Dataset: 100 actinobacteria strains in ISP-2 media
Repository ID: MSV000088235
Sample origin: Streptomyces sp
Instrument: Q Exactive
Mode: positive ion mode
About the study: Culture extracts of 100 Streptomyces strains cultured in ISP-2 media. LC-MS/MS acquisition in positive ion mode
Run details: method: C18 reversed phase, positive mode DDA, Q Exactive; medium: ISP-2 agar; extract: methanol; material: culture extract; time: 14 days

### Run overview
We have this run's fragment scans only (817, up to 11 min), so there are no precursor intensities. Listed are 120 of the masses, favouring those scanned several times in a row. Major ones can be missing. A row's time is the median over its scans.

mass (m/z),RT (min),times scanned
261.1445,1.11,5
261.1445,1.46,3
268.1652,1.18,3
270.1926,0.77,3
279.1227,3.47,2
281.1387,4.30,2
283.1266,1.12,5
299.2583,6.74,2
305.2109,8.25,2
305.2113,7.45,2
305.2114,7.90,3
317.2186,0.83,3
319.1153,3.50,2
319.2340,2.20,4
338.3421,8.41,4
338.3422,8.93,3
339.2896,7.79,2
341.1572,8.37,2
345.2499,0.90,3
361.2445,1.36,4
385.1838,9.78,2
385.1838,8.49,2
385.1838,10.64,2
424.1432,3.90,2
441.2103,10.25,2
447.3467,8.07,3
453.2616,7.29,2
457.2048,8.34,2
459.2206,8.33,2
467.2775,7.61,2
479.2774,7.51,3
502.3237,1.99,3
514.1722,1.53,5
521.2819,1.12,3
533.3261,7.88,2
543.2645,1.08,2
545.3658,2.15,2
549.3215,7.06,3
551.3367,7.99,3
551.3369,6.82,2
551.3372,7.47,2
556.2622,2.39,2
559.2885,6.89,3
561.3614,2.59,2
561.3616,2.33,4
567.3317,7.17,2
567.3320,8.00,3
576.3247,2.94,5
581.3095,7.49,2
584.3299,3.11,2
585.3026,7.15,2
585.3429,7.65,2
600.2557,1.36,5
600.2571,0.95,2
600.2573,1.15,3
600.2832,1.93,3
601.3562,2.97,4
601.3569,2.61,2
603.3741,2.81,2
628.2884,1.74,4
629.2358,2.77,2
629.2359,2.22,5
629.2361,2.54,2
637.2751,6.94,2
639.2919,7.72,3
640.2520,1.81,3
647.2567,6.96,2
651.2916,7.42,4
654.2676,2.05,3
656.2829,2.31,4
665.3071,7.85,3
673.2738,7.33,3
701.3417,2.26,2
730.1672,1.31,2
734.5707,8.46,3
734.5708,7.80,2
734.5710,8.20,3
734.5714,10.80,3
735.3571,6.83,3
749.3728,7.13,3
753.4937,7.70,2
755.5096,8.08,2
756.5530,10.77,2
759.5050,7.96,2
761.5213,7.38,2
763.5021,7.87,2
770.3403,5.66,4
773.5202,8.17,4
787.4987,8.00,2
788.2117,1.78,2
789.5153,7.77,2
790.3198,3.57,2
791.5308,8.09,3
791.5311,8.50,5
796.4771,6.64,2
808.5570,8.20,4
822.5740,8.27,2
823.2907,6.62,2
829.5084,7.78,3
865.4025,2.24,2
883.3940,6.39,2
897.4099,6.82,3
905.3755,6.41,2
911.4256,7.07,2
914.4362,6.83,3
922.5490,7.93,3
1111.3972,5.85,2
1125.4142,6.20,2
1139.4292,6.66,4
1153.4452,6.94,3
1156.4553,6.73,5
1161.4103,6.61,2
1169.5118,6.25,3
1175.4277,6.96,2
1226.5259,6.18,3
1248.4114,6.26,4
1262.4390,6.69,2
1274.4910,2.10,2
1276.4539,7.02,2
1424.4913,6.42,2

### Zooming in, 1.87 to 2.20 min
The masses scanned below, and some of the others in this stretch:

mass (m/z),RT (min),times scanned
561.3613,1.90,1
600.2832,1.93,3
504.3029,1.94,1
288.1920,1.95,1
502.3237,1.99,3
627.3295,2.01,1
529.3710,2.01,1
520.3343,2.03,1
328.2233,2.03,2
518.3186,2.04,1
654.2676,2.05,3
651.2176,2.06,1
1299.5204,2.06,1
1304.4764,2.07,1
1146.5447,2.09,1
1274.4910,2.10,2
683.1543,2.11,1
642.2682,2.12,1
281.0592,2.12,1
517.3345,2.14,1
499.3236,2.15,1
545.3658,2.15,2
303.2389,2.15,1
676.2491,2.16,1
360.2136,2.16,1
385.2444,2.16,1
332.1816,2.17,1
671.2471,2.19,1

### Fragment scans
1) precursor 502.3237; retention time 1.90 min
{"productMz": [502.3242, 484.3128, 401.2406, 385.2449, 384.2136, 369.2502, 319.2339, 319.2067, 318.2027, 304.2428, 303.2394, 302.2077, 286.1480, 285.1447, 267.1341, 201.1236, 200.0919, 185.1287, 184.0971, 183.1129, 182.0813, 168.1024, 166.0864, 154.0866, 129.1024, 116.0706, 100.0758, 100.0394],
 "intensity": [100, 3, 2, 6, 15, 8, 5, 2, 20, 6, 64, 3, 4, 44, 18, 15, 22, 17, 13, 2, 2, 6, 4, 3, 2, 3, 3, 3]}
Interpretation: Likely formula C23H43N5O7 ([M+H]+, ion C23H44N5O7+). Estimated probability 0.96.
Assigned peaks:
502.3242 = precursor
484.3128 = C23H42N5O6+ loss of H2O
385.2449 = C18H33N4O5+
384.2136 = C18H30N3O6+
369.2502 = C18H33N4O4+
319.2339 = C14H31N4O4+
318.2027 = C14H28N3O5+
303.2394 = C14H31N4O3+
302.2077 = C14H28N3O4+
285.1447 = C13H21N2O5+
267.1341 = C13H19N2O4+
201.1236 = C9H17N2O3+
200.0919 = C9H14NO4+
185.1287 = C9H17N2O2+
184.0971 = C9H14NO3+
168.1024 = C9H14NO2+
166.0864 = C9H12NO2+
154.0866 = C8H12NO2+
116.0706 = C5H10NO2+
100.0758 = C5H10NO+

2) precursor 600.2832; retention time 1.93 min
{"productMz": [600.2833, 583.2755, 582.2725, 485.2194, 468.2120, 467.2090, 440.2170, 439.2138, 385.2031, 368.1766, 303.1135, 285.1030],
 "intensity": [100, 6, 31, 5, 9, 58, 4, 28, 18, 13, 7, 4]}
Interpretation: Precursor loses H2O to 582.2725. Formula candidates: C32H43ClN3O6+ 0.09. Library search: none.

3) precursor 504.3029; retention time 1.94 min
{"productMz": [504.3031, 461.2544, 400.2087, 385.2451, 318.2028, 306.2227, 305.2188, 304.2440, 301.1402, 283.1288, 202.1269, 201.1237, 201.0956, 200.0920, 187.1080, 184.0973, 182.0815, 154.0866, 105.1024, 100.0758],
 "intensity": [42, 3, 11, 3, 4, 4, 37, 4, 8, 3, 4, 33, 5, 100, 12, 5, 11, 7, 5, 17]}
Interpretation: Small ions: 154.0866 C8H12NO2+, 105.1024 C4H13N2O+, 100.0758 C5H10NO+. Formula: undetermined. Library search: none.

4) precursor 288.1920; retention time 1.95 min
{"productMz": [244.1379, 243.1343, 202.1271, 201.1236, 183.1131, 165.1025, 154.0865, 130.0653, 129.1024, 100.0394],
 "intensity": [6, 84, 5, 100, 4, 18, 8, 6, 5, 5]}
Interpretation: Likely formula C13H25N3O4 ([M+H]+, ion C13H26N3O4+). This scan alone may not settle the call. Estimated probability 0.89.
Ranked candidates for C13H25N3O4 [M+H]+:
Val-Gly-Ile, CCC(C)C(NC(=O)CNC(=O)C(N)C(C)C)C(=O)O 13%
Val-Gly-Leu, CC(C)CC(NC(=O)CNC(=O)C(N)C(C)C)C(=O)O 4%
other 83%
Assigned peaks:
243.1343 = C11H19N2O4+ loss of C2H7N
201.1236 = C9H17N2O3+ loss of C4H9NO
154.0865 = C8H12NO2+
130.0653 = C9H8N+
129.1024 = C6H13N2O+
100.0394 = C4H6NO2+

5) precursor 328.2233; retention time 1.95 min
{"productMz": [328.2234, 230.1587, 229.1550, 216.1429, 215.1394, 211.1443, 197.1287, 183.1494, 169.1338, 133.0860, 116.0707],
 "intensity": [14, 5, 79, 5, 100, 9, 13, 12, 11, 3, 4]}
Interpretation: Likely formula C16H29N3O4 ([M+H]+, ion C16H30N3O4+). Estimated probability 0.99.
Ranked candidates for C16H29N3O4 [M+H]+:
Ile-Pro-Val, CCC(C)C(N)C(=O)N1CCCC1C(=O)NC(C(=O)O)C(C)C 28%
Leu-Pro-Val, CC(C)CC(N)C(=O)N1CCCC1C(=O)NC(C(=O)O)C(C)C 14%
Diprotin B, CC(C)CC(NC(=O)C1CCCN1C(=O)C(N)C(C)C)C(=O)O 8%
CCC(C)C(NC(=O)C1CCCN1C(=O)C(N)C(C)C)C(=O)O 6%
other 44%
Assigned peaks:
328.2234 = precursor
229.1550 = C11H21N2O3+ loss of C5H9NO
215.1394 = C10H19N2O3+
211.1443 = C11H19N2O2+
197.1287 = C10H17N2O2+
183.1494 = C10H19N2O+
169.1338 = C9H17N2O+

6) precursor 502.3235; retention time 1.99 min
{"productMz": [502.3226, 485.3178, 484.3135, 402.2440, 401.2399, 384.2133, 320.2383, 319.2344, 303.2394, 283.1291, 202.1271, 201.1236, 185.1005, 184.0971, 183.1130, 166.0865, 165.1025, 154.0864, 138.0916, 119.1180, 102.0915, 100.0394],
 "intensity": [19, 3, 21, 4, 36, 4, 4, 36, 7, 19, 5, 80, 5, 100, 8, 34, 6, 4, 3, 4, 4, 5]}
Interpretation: Likely NCCCCCN(O)C(=O)CCC(=O)NCCCCCN(O)C(=O)CCC(=O)NCCCCC=O (C23H43N5O7, [M+H]+). Estimated probability 0.71. Likely class: Fatty Acyls.
Ranked candidates for C23H43N5O7 [M+H]+:
NCCCCCN(O)C(=O)CCC(=O)NCCCCCN(O)C(=O)CCC(=O)NCCCCC=O 71%
other 29%
Assigned peaks:
502.3226 = precursor
484.3135 = C23H42N5O6+ loss of H2O
401.2399 = C18H33N4O6+
384.2133 = C18H30N3O6+
319.2344 = C14H31N4O4+
303.2394 = C14H31N4O3+
283.1291 = C13H19N2O5+
201.1236 = C9H17N2O3+
184.0971 = C9H14NO3+
183.1130 = C9H15N2O2+
166.0865 = C9H12NO2+
165.1025 = C9H13N2O+
100.0394 = C4H6NO2+

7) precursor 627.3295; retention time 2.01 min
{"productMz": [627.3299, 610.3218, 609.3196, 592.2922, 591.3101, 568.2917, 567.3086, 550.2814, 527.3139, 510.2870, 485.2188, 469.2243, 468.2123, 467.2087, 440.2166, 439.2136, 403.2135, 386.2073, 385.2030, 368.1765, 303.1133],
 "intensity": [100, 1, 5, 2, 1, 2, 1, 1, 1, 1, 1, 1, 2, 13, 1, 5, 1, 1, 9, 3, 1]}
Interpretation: Precursor loses H2O to 609.3196, H2O + NH3 to 592.2922. Formula: undetermined. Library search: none.

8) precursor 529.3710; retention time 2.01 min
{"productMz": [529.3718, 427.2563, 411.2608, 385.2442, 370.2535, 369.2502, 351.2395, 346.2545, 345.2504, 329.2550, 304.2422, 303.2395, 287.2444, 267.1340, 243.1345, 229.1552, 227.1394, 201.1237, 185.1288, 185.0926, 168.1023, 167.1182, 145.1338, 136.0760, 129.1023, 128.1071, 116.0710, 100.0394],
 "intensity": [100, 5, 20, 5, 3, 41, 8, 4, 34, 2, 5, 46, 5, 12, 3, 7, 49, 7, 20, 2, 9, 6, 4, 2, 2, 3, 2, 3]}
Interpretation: Likely formula C25H48N6O6 ([M+H]+, ion C25H49N6O6+). Estimated probability 0.99.
Ranked candidates for C25H48N6O6 [M+H]+:
CC(=O)NCCCCCNC(=O)CCC(=O)NCCCCCNC(=O)CCC(=O)N(O)CCCCCN (in silico) 5%
CC(=O)NCCCCCNC(=O)CCC(=O)N(O)CCCCCNC(=O)CCC(=O)NCCCCCN (in silico) 4%
CC(=O)NCCCCCNC(=O)CCC(=O)NCCCCCNC(=O)CCC(=O)NCCCCCNO 3%
other 88%
Assigned peaks:
529.3718 = precursor
427.2563 = C20H35N4O6+
411.2608 = C20H35N4O5+
385.2442 = C18H33N4O5+
369.2502 = C18H33N4O4+
351.2395 = C18H31N4O3+
345.2504 = C16H33N4O4+
303.2395 = C14H31N4O3+
287.2444 = C14H31N4O2+
267.1340 = C13H19N2O4+
243.1345 = C11H19N2O4+
229.1552 = C11H21N2O3+
227.1394 = C11H19N2O3+
201.1237 = C9H17N2O3+
185.1288 = C9H17N2O2+
168.1023 = C9H14NO2+
167.1182 = C9H15N2O+
145.1338 = C7H17N2O+
136.0760 = C8H10NO+
129.1023 = C6H13N2O+
128.1071 = C7H14NO+
116.0710 = C5H10NO2+
100.0394 = C4H6NO2+

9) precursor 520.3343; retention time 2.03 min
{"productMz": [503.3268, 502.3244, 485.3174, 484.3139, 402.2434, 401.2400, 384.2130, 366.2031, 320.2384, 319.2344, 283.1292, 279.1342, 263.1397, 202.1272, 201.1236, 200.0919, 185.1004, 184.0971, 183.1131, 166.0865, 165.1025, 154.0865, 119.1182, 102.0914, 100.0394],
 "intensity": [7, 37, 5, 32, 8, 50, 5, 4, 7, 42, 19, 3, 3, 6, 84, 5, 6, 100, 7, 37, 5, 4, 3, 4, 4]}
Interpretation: Likely formula C23H45N5O8 ([M+H]+, ion C23H46N5O8+). Estimated probability 0.98. Likely class: Fatty Acyls.
Assigned peaks:
502.3244 = C23H44N5O7+ loss of H2O
484.3139 = C23H42N5O6+ loss of 2 H2O
401.2400 = C18H33N4O6+
319.2344 = C14H31N4O4+
283.1292 = C13H19N2O5+
201.1236 = C9H17N2O3+
200.0919 = C9H14NO4+
184.0971 = C9H14NO3+
183.1131 = C9H15N2O2+
166.0865 = C9H12NO2+
165.1025 = C9H13N2O+
102.0914 = C5H12NO+
100.0394 = C4H6NO2+

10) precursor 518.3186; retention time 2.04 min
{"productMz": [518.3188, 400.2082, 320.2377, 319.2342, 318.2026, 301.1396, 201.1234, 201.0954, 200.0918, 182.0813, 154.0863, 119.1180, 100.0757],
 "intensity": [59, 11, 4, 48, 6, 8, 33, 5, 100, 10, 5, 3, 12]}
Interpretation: Likely formula C23H43N5O8 ([M+H]+, ion C23H44N5O8+). Estimated probability 0.99.
Ranked candidates for C23H43N5O8 [M+H]+:
NCCCCCN(O)C(=O)CCC(=O)NCCCCCN(O)C(=O)CCC(=O)NCCCCC(=O)O (in silico) 9%
CC(C)C(NC(=O)CCC(=O)N(O)CCCCCNC(=O)CCC(=O)N(O)CCCCCN)C(=O)O (in silico) 8%
other 83%
Assigned peaks:
518.3188 = precursor
400.2082 = C18H30N3O7+
319.2342 = C14H31N4O4+
318.2026 = C14H28N3O5+
301.1396 = C13H21N2O6+
201.1234 = C9H17N2O3+
200.0918 = C9H14NO4+
182.0813 = C9H12NO3+
154.0863 = C8H12NO2+
100.0757 = C5H10NO+

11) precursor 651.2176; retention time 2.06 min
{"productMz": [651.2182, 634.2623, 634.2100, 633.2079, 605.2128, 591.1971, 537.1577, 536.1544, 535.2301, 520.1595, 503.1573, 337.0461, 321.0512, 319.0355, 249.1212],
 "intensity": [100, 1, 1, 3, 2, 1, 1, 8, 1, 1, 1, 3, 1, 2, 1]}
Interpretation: Precursor loses H2O to 633.2079, CH2O2 to 605.2128. Formula candidates: C30H36FN2O13+ 0.64. The first would be C30H35FN2O13 as [M+H]+. Under C30H36FN2O13+: fragments: 633.2079 C30H34FN2O12+, 605.2128 C29H34FN2O11+, 591.1971 C28H32FN2O11+, 536.1544 C28H26NO10+, 535.2301 C26H35N2O10+, 520.1595 C28H26NO9+. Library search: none.

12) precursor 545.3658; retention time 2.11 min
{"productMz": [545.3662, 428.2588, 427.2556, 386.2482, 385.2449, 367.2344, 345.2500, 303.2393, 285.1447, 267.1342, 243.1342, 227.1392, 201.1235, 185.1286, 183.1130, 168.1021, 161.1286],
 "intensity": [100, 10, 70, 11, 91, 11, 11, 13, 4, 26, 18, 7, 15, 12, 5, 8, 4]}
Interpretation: Tentatively CC(=O)N(O)CCCCCNC(=O)CCC(=O)NCCCCCNC(=O)CCC(=O)N(O)CCCCCN or a related isomer (C25H48N6O7, [M+H]+). Estimated probability 0.52. Likely class: Fatty Acyls.
Ranked candidates for C25H48N6O7 [M+H]+:
CC(=O)N(O)CCCCCNC(=O)CCC(=O)NCCCCCNC(=O)CCC(=O)N(O)CCCCCN 28%
CC(=O)N(O)CCCCCNC(=O)CCC(=O)N(O)CCCCCNC(=O)CCC(=O)NCCCCCN 12%
other 60%
Assigned peaks:
545.3662 = precursor
427.2556 = C20H35N4O6+
385.2449 = C18H33N4O5+
367.2344 = C18H31N4O4+
345.2500 = C16H33N4O4+
303.2393 = C14H31N4O3+
285.1447 = C13H21N2O5+
267.1342 = C13H19N2O4+
243.1342 = C11H19N2O4+
227.1392 = C11H19N2O3+
201.1235 = C9H17N2O3+
185.1286 = C9H17N2O2+
183.1130 = C9H15N2O2+
168.1021 = C9H14NO2+
161.1286 = C7H17N2O2+

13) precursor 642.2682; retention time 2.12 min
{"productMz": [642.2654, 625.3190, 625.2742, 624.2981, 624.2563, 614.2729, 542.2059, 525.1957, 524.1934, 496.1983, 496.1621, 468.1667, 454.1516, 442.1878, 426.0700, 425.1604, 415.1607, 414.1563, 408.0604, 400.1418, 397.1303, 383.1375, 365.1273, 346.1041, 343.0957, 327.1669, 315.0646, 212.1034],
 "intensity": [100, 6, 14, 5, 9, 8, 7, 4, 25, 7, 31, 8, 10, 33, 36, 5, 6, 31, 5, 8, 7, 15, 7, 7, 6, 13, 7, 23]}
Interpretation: C30H37FN7O8+ fits the precursor's mass; [M+H]+ of C30H36FN7O8. Structure not assigned.
Assigned peaks:
642.2654 = precursor
624.2563 = C30H35FN7O7+ loss of H2O
614.2729 = C29H37FN7O7+ loss of CO
426.0700 = C18H12N5O8+
408.0604 = C15H11FN5O8+
383.1375 = C16H20FN4O6+

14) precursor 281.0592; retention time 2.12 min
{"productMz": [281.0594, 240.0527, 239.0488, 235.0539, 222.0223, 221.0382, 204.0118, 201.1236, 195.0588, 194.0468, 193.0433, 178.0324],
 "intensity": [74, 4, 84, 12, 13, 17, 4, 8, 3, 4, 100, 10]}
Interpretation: Likely formula C12H12N2O4S ([M+H]+, ion C12H13N2O4S+). Estimated probability 1.00. Likely class: Carboxylic acids and derivatives.
Ranked candidates for C12H12N2O4S [M+H]+:
CC(=O)NC(Cc1cc(O)c2ncsc2c1)C(=O)O (in silico) 16%
CC(=O)NC(Cc1ccc(O)c2ncsc12)C(=O)O (in silico) 3%
other 81%
Assigned peaks:
281.0594 = precursor
239.0488 = C10H11N2O3S+ loss of C2H2O
235.0539 = C11H11N2O2S+ loss of CH2O2
222.0223 = C10H8NO3S+ loss of C2H5NO
221.0382 = C10H9N2O2S+ loss of C2H4O2
193.0433 = C9H9N2OS+ loss of C3H4O3
178.0324 = C9H8NOS+

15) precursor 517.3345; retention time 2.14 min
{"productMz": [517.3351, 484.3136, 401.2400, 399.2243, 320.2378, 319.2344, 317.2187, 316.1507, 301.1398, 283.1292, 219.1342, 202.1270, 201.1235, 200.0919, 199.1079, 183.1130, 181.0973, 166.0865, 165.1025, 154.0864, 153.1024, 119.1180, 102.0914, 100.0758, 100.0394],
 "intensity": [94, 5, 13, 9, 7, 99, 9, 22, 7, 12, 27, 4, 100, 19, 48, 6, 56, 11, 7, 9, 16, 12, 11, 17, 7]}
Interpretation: Tentatively abloxime / IC202C, NCCCCCN(O)C(=O)CCC(=O)NCCCCCN(O)C(=O)CCC(=O)NCCCCC=NO or a related isomer (C23H44N6O7, [M+H]+). Estimated probability 0.56.
Assigned peaks:
517.3351 = precursor
401.2400 = C18H33N4O6+
399.2243 = C18H31N4O6+
319.2344 = C14H31N4O4+
317.2187 = C14H29N4O4+
316.1507 = C13H22N3O6+
301.1398 = C13H21N2O6+
283.1292 = C13H19N2O5+
219.1342 = C9H19N2O4+
201.1235 = C9H17N2O3+
200.0919 = C9H14NO4+
199.1079 = C9H15N2O3+
183.1130 = C9H15N2O2+
181.0973 = C9H13N2O2+
166.0865 = C9H12NO2+
165.1025 = C9H13N2O+
154.0864 = C8H12NO2+
153.1024 = C8H13N2O+
119.1180 = C5H15N2O+
102.0914 = C5H12NO+
100.0758 = C5H10NO+
100.0394 = C4H6NO2+

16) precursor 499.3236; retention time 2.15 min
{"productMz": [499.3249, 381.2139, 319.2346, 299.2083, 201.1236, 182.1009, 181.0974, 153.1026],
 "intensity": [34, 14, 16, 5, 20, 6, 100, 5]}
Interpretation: Comes out with scan 15, and the two masses fit one molecule, C23H44N6O7, as [M+H]+ there and [M+H-H2O]+ here. The ion is then C23H43N6O6+.
Assigned peaks:
499.3249 = precursor
381.2139 = C18H29N4O5+
319.2346 = C14H31N4O4+
299.2083 = C14H27N4O3+
201.1236 = C9H17N2O3+
181.0974 = C9H13N2O2+
153.1026 = C8H13N2O+

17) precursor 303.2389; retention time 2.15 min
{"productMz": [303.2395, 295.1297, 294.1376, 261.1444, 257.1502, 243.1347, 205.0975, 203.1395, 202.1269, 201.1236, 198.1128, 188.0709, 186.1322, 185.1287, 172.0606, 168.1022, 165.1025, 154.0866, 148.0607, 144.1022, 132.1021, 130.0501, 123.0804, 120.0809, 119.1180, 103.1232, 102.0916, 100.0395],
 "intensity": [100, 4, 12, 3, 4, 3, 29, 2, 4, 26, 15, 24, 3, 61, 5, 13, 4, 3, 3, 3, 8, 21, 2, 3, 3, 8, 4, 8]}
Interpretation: Small ions: 132.1021 C6H14NO2+, 130.0501 C5H8NO3+, 103.1232 C5H15N2+, 102.0916 C5H12NO+, 100.0395 C4H6NO2+. Formula: undetermined. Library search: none.

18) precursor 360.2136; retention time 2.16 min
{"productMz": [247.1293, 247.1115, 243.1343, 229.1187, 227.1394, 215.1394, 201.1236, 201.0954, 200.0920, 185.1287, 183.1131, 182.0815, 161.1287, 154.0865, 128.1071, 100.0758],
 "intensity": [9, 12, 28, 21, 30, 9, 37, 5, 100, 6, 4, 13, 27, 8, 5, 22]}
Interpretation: Likely formula C16H29N3O6 ([M+H]+, ion C16H30N3O6+). Estimated probability 0.86.
Ranked candidates for C16H29N3O6 [M+H]+:
CC(=O)NCCCCCN(O)C(=O)CCC(=O)NC(C(=O)O)C(C)C (in silico) 6%
CC(=O)NCCCCCN(O)C(=O)CCC(=O)NCCCCC(=O)O (in silico) 4%
other 90%
Assigned peaks:
247.1293 = C10H19N2O5+
243.1343 = C11H19N2O4+
229.1187 = C10H17N2O4+
227.1394 = C11H19N2O3+
215.1394 = C10H19N2O3+
201.1236 = C9H17N2O3+
200.0920 = C9H14NO4+
185.1287 = C9H17N2O2+
182.0815 = C9H12NO3+
161.1287 = C7H17N2O2+
154.0865 = C8H12NO2+
128.1071 = C7H14NO+
100.0758 = C5H10NO+

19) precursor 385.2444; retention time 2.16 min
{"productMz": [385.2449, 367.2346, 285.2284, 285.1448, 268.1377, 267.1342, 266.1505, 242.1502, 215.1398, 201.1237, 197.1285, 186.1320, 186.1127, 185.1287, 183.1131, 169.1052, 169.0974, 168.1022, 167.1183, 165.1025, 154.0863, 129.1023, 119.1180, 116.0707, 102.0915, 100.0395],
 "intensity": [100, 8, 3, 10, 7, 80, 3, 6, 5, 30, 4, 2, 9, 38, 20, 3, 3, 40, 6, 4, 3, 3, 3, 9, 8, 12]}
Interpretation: Composition C18H33N4O5+; not identified further. Estimated probability 0.98.
Assigned peaks:
385.2449 = precursor
367.2346 = C18H31N4O4+ loss of H2O
285.2284 = C14H29N4O2+
285.1448 = C13H21N2O5+
267.1342 = C13H19N2O4+
242.1502 = C11H20N3O3+
215.1398 = C10H19N2O3+
201.1237 = C9H17N2O3+
197.1285 = C10H17N2O2+
186.1127 = C9H16NO3+
185.1287 = C9H17N2O2+
183.1131 = C9H15N2O2+
168.1022 = C9H14NO2+
167.1183 = C9H15N2O+
165.1025 = C9H13N2O+
119.1180 = C5H15N2O+
116.0707 = C5H10NO2+
102.0915 = C5H12NO+
100.0395 = C4H6NO2+

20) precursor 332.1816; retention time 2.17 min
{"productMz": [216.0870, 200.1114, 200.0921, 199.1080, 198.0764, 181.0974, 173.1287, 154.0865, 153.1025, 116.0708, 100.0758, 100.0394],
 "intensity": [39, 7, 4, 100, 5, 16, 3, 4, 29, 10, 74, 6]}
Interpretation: Best ion formula, uncertain: C14H26N3O6+. Estimated probability 0.82.
Assigned peaks:
216.0870 = C9H14NO5+
200.0921 = C9H14NO4+
199.1080 = C9H15N2O3+
198.0764 = C9H12NO4+
181.0974 = C9H13N2O2+
153.1025 = C8H13N2O+
116.0708 = C5H10NO2+
100.0758 = C5H10NO+
100.0394 = C4H6NO2+

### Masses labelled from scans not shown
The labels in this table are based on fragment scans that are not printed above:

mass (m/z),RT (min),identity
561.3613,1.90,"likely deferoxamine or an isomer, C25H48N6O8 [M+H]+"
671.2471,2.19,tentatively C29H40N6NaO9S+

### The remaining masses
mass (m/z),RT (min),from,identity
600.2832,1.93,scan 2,unassigned
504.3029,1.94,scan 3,unassigned
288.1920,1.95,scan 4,probably C13H25N3O4 [M+H]+
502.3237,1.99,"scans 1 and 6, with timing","likely NCCCCCN(O)C(=O)CCC(=O)NCCCCCN(O)C(=O)CCC(=O)NCCCCC=O, C23H43N5O7 [M+H]+, though it may just be [M+H-H2O]+ of the molecule that gives 520.3343 (C23H45N5O8)"
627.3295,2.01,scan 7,unassigned
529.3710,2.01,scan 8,probably C25H48N6O6 [M+H]+
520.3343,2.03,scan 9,probably C23H45N5O8 [M+H]+
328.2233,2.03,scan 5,probably C16H29N3O4 [M+H]+
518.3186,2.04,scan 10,probably C23H43N5O8 [M+H]+
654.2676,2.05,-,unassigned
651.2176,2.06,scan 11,unassigned
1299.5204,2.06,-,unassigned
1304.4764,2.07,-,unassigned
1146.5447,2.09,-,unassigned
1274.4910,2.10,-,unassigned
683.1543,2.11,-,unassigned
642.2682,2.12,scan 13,probably C30H36FN7O8 [M+H]+
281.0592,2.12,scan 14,probably C12H12N2O4S [M+H]+
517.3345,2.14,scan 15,"tentatively abloxime / IC202C or an isomer, C23H44N6O7 [M+H]+"
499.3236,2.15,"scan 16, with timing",probably [M+H-H2O]+ of the molecule that gives 517.3345 (tentatively abloxime / IC202C or an isomer)
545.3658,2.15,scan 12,"tentatively CC(=O)N(O)CCCCCNC(=O)CCC(=O)NCCCCCNC(=O)CCC(=O)N(O)CCCCCN or an isomer, C25H48N6O7 [M+H]+"
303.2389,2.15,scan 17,unassigned
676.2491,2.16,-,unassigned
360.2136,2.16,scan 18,probably C16H29N3O6 [M+H]+
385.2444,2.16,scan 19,C18H33N4O5+
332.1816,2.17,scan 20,tentatively C14H26N3O6+

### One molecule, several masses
- At 2.14 min, 2 masses probably come from one molecule, tentatively abloxime / IC202C or an isomer (C23H44N6O7): 517.3345 [M+H]+ and 499.3236 [M+H-H2O]+.